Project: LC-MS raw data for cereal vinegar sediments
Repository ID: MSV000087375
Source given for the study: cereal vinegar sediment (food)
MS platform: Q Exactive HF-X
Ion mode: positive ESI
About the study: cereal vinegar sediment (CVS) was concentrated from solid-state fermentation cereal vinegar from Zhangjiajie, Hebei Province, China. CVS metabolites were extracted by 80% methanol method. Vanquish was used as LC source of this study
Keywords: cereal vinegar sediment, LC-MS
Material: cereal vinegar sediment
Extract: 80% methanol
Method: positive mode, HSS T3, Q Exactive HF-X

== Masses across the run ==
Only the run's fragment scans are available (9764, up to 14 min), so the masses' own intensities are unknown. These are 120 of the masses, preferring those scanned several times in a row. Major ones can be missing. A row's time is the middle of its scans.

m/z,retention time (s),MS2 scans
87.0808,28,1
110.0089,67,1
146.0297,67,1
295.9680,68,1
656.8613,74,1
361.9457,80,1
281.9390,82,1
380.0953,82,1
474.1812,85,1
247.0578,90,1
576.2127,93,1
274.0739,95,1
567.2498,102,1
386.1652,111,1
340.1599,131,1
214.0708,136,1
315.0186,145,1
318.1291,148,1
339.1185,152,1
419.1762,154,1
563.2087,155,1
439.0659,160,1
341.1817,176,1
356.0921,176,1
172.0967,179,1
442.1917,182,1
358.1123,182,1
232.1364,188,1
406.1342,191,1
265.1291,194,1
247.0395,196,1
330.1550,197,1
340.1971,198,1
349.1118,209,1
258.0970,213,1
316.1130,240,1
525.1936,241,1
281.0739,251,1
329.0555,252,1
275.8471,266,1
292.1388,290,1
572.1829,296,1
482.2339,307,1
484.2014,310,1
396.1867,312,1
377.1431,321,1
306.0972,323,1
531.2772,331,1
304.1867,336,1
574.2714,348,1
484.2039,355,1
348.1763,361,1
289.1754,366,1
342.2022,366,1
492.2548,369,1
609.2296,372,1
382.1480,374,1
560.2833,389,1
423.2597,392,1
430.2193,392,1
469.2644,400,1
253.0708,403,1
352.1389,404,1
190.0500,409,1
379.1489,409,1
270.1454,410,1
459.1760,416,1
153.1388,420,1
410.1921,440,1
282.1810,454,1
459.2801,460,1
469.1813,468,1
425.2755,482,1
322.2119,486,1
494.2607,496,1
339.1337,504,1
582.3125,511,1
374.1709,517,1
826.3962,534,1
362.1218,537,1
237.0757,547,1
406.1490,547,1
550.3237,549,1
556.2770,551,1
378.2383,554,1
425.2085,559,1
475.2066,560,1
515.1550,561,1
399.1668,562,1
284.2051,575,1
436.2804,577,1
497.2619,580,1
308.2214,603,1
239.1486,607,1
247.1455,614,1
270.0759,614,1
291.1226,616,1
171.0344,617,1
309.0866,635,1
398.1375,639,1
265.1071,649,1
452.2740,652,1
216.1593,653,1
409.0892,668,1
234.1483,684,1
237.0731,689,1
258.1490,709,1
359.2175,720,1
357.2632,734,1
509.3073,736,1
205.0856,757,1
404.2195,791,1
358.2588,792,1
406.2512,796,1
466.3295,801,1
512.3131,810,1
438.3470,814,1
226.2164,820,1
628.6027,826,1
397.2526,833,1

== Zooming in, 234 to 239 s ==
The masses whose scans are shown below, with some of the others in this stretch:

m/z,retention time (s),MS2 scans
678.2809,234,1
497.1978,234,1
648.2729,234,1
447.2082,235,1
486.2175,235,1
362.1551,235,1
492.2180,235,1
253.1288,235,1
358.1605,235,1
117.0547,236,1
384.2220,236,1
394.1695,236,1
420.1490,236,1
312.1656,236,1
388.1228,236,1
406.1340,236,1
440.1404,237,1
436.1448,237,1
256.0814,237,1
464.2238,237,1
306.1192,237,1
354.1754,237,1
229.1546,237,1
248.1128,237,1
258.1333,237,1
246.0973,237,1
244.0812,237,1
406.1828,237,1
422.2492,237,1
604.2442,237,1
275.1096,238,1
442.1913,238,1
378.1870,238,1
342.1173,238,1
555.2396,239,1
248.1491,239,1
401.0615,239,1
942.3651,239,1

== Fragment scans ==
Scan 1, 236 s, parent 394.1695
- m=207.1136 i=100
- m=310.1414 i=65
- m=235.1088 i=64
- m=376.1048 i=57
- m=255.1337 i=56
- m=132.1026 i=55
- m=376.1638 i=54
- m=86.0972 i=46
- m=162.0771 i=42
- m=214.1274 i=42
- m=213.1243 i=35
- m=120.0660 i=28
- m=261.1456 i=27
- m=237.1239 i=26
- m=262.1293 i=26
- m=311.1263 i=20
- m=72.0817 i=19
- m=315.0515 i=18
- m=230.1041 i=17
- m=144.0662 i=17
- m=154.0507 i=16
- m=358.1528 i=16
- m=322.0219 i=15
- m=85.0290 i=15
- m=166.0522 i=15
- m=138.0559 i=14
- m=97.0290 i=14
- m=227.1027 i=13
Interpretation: Mass differences fit C5H8O4 to 262.1293. Low-mass fragments fit 162.0771 C6H12NO4+, 132.1026 C6H14NO2+, 120.0660 C4H10NO3+, 86.0972 C5H12N+, 72.0817 C4H10N+. Commonly read as 86.0972 (leucine or isoleucine immonium), though other structures fit. No confident formula. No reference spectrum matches.

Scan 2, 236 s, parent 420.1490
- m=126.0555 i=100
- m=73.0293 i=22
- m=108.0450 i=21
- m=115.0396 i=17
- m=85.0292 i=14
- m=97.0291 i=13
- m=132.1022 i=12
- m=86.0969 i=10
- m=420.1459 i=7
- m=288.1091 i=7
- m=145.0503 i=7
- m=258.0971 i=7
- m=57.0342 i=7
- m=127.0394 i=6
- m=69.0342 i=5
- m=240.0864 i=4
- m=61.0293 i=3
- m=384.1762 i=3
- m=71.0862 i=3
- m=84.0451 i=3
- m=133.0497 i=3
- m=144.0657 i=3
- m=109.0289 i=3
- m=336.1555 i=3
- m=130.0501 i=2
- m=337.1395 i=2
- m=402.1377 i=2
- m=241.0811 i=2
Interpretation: Ion formula C17H26NO11+; adduct and structure open.

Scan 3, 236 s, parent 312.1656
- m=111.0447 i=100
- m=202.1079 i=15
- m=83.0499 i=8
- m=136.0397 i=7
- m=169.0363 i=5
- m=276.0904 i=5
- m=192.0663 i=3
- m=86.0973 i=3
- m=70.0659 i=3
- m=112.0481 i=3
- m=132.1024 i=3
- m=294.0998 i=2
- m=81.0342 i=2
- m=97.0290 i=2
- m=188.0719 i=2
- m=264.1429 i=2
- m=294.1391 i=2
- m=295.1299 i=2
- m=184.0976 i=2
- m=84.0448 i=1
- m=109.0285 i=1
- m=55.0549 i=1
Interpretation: Low-mass fragments fit 111.0447 C6H7O2+, 83.0499 C5H7O+. Ranked ion formulas (unconfirmed): C12H26NO8+ 0.29. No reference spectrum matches.

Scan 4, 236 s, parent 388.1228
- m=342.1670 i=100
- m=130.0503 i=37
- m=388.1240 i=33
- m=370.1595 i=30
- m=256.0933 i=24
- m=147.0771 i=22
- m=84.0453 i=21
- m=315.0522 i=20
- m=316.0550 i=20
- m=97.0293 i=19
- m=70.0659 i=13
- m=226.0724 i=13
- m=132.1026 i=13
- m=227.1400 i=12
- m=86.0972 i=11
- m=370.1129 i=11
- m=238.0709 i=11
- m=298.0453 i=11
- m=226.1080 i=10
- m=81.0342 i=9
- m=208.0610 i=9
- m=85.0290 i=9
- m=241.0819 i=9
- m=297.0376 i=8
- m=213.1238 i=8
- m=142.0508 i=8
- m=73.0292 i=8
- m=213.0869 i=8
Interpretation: Mass differences fit C6H10O5 to 226.0724. Low-mass fragments fit 147.0771 C5H11N2O3+, 130.0503 C5H8NO3+, 97.0293 C5H5O2+, 84.0453 C4H6NO+, 70.0659 C4H8N+. Commonly read as 84.0453 (glutamate or glutamine fragment), though other structures fit. No confident formula. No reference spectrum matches.

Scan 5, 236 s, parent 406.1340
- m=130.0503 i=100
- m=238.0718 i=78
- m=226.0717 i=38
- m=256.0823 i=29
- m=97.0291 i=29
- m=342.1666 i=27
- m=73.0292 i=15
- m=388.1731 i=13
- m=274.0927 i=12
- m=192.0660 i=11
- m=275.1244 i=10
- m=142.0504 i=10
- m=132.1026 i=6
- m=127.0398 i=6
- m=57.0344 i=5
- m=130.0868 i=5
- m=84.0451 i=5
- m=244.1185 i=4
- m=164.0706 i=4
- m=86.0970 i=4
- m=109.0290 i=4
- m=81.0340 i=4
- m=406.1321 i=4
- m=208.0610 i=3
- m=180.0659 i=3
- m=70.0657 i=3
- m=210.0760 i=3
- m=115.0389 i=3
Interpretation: Ion formula C16H24NO11+; adduct and structure open.

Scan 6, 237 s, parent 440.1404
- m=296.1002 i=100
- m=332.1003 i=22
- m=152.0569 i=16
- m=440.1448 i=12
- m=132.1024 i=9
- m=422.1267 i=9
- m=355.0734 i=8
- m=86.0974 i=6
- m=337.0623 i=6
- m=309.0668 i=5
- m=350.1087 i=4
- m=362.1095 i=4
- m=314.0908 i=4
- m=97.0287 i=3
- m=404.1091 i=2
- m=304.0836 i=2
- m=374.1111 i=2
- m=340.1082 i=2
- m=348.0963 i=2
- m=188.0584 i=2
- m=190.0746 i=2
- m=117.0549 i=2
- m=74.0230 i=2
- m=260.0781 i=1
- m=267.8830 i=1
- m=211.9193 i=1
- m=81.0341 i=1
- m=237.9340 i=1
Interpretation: Low-mass fragments fit 132.1024 C6H14NO2+, 86.0974 C5H12N+. No confident formula. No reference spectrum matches.

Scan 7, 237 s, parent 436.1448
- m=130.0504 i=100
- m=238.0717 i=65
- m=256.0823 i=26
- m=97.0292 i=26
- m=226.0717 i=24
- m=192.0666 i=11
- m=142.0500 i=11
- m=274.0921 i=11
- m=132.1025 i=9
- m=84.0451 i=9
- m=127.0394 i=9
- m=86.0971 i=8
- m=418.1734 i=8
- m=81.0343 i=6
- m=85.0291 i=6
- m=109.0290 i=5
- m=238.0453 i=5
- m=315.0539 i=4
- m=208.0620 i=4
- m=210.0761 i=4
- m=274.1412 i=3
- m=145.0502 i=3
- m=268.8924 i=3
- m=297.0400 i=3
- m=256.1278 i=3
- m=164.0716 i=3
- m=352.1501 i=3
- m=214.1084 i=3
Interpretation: Ion formula C17H26NO12+; adduct and structure open.

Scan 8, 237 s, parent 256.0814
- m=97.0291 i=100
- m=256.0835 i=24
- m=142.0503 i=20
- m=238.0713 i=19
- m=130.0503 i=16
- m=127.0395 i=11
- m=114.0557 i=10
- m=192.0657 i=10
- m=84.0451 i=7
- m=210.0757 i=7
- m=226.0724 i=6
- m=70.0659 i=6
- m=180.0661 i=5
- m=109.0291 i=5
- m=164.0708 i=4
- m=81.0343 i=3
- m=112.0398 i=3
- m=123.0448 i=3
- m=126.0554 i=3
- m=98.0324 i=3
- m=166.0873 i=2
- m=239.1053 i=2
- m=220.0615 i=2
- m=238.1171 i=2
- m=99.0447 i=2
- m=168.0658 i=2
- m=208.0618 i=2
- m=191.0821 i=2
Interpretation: Ion formula C11H14NO6+; adduct and structure open. Class: Carboxylic acids and derivatives.

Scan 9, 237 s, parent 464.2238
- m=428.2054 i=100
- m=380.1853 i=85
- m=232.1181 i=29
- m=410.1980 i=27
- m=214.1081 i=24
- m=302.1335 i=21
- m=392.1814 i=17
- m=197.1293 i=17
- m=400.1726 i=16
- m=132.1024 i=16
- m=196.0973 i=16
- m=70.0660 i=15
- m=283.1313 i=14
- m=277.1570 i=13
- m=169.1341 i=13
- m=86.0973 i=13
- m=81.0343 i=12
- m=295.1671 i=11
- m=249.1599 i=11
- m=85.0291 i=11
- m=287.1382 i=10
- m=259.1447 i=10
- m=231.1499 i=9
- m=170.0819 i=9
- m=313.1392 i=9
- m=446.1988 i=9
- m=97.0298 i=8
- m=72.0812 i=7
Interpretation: Mass differences fit 2 H2O to 428.2054. Low-mass fragments fit 169.1341 C9H17N2O+, 132.1024 C6H14NO2+, 86.0973 C5H12N+, 81.0343 C5H5O+, 70.0660 C4H8N+. Commonly read as 70.0660 (proline immonium), though other structures fit. No confident formula. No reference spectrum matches.

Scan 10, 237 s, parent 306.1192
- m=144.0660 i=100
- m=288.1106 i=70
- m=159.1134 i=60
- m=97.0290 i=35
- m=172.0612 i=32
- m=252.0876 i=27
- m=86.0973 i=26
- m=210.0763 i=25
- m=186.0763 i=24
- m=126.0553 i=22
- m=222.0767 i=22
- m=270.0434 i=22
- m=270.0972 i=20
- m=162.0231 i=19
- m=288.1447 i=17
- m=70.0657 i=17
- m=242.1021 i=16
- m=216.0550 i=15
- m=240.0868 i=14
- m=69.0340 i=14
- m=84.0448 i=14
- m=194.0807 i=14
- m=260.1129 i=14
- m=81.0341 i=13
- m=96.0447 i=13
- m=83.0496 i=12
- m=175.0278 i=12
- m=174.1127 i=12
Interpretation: Mass differences fit H2O to 288.1106, 3 H2O to 252.0876. Low-mass fragments fit 172.0612 C7H10NO4+, 159.1134 C7H15N2O2+, 144.0660 C6H10NO3+, 97.0290 C5H5O2+, 86.0973 C5H12N+. Commonly read as 86.0973 (leucine or isoleucine immonium), though other structures fit. Ranked ion formulas (unconfirmed): C13H16N5O4+ 0.63. If right, neutral C13H15N5O4, [M+H]+. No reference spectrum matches.

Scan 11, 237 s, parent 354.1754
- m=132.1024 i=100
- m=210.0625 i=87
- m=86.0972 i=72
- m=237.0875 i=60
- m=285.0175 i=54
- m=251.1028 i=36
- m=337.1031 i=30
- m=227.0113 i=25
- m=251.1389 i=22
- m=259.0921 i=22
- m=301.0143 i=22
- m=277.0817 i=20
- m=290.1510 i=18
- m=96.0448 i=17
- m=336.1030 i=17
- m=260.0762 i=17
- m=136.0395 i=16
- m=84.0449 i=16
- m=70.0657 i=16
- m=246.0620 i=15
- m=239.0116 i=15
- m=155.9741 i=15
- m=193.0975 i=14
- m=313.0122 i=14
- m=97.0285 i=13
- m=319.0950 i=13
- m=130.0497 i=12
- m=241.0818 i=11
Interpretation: Low-mass fragments fit 132.1024 C6H14NO2+, 96.0448 C5H6NO+, 86.0972 C5H12N+, 84.0449 C4H6NO+, 70.0657 C4H8N+. Commonly read as 86.0972 (leucine or isoleucine immonium), 84.0449 (glutamate or glutamine fragment), 70.0657 (proline immonium), though other structures fit. No confident formula. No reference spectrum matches.

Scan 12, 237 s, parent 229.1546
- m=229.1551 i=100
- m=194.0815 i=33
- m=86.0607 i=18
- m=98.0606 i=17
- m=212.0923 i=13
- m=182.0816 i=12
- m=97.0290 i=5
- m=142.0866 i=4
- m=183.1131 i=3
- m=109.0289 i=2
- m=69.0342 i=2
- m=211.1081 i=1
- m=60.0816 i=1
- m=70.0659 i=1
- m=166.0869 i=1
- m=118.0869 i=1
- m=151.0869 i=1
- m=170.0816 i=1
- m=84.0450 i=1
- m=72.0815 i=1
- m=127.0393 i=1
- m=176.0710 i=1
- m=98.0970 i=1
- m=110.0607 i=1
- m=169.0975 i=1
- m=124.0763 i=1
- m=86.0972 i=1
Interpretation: Tentative composition C11H21N2O3+. The call may need more than this one scan.

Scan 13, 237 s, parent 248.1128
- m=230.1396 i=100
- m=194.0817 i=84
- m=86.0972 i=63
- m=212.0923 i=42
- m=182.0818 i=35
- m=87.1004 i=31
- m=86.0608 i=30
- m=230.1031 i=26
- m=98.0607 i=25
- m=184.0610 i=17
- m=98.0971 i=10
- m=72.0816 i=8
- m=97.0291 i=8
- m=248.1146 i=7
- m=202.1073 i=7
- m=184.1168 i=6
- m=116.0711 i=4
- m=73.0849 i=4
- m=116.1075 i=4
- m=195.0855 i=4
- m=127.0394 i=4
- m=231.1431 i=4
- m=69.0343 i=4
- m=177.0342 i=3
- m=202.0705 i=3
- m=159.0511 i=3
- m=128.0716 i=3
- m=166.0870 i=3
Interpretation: Mass differences fit H2O to 230.1031, 2 H2O to 212.0923, 3 H2O to 194.0817, C6H10O5 to 86.0608. Likely formula C10H17NO6 ([M+H]+, ion C10H18NO6+).
Possible structures for C10H17NO6 [M+H]+ (probability):
  11% Linamarin, CC(C)(C#N)OC1OC(CO)C(O)C(O)C1O
  89% other

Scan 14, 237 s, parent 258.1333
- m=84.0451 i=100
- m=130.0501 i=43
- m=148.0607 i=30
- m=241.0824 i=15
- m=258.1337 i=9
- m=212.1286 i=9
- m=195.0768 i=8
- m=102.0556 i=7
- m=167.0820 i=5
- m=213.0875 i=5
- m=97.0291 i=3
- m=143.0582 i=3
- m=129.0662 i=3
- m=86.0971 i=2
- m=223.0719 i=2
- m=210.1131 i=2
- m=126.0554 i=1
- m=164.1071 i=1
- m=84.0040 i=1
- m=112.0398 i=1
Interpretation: Ion formula C12H20NO5+; adduct and structure open. Class: Carboxylic acids and derivatives.

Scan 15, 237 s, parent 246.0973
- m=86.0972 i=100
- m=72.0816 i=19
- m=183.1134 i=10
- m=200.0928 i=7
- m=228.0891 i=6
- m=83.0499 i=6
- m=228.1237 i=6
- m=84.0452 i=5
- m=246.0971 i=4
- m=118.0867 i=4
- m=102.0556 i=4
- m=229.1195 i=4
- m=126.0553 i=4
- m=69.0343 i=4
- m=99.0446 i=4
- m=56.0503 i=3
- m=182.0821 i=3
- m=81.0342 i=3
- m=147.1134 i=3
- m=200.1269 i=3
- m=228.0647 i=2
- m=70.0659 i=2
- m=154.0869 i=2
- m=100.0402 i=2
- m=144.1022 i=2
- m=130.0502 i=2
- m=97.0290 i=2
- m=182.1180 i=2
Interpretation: Likely formula C10H15NO6 ([M+H]+, ion C10H16NO6+).

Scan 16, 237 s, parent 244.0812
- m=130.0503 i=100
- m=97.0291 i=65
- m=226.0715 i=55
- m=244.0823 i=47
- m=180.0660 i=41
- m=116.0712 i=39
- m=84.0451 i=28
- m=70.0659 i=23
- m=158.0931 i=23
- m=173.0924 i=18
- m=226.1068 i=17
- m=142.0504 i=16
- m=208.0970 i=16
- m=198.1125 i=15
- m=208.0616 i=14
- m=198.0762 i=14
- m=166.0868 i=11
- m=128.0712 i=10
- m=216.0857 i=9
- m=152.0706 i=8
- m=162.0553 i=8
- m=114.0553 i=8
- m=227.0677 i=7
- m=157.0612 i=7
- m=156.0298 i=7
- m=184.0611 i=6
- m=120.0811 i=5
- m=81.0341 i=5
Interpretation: Ion formula C10H14NO6+; adduct and structure open. Class: Carboxylic acids and derivatives.

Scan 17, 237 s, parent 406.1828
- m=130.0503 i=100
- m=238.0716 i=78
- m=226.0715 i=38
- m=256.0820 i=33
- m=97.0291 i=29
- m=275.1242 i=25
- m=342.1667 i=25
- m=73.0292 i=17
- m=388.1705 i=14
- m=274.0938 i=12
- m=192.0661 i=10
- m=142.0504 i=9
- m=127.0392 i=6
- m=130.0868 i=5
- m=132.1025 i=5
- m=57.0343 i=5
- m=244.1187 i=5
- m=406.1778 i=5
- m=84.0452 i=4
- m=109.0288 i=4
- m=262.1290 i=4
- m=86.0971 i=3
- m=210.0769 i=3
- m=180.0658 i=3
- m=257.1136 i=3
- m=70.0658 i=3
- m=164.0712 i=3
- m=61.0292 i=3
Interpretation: Low-mass fragments fit 142.0504 C6H8NO3+, 130.0503 C5H8NO3+, 127.0392 C6H7O3+, 97.0291 C5H5O2+, 73.0292 C3H5O2+. Ranked ion formulas (unconfirmed): C19H29NNaO7+ 0.16. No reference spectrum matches.

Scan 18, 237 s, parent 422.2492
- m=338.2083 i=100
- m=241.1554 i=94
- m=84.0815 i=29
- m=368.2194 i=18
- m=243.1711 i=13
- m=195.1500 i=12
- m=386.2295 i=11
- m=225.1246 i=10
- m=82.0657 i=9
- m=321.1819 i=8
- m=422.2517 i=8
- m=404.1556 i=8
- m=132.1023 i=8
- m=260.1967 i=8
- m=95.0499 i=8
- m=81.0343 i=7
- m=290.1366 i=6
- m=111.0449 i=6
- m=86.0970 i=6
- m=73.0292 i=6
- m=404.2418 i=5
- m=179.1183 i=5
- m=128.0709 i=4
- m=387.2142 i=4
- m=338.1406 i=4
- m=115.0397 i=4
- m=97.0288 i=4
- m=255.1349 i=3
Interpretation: Likely formula C18H35N3O8 ([M+H]+, ion C18H36N3O8+). Class: Carboxylic acids and derivatives.

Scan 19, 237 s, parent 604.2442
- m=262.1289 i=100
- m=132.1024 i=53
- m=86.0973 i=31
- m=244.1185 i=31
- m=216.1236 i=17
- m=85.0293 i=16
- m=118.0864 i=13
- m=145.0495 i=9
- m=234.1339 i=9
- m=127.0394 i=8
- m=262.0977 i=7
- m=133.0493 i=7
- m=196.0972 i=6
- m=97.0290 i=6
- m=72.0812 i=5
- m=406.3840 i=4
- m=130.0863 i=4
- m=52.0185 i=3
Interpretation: Likely formula C23H41NO17 ([M+H]+, ion C23H42NO17+).

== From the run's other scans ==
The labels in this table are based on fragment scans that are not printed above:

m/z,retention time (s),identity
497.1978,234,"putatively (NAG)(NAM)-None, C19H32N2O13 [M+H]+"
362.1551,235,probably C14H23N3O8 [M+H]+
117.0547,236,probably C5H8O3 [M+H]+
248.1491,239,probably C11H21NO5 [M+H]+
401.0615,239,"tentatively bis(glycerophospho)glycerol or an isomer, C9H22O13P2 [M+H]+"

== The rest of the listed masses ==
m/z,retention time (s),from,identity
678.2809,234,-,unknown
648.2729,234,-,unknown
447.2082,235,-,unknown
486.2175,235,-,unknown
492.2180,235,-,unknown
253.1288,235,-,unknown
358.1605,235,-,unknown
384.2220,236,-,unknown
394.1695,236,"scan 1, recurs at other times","unknown (perhaps background, or a peak's tail)"
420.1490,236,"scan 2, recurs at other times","C17H26NO11+ (perhaps background, or a peak's tail)"
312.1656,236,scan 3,unknown
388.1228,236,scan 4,unknown
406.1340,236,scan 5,C16H24NO11+
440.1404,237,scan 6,unknown
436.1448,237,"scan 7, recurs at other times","C17H26NO12+ (perhaps background, or a peak's tail)"
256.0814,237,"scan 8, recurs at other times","C11H14NO6+ (perhaps background, or a peak's tail)"
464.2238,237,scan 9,unknown
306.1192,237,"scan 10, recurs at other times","unknown (perhaps background, or a peak's tail)"
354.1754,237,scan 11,unknown
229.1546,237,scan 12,tentatively C11H21N2O3+
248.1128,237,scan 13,probably C10H17NO6 [M+H]+
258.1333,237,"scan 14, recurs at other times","C12H20NO5+ (perhaps background, or a peak's tail)"
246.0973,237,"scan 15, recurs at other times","probably C10H15NO6 [M+H]+ (perhaps background, or a peak's tail)"
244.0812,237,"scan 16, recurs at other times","C10H14NO6+ (perhaps background, or a peak's tail)"
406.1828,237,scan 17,unknown
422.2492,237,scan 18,probably C18H35N3O8 [M+H]+
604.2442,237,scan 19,probably C23H41NO17 [M+H]+
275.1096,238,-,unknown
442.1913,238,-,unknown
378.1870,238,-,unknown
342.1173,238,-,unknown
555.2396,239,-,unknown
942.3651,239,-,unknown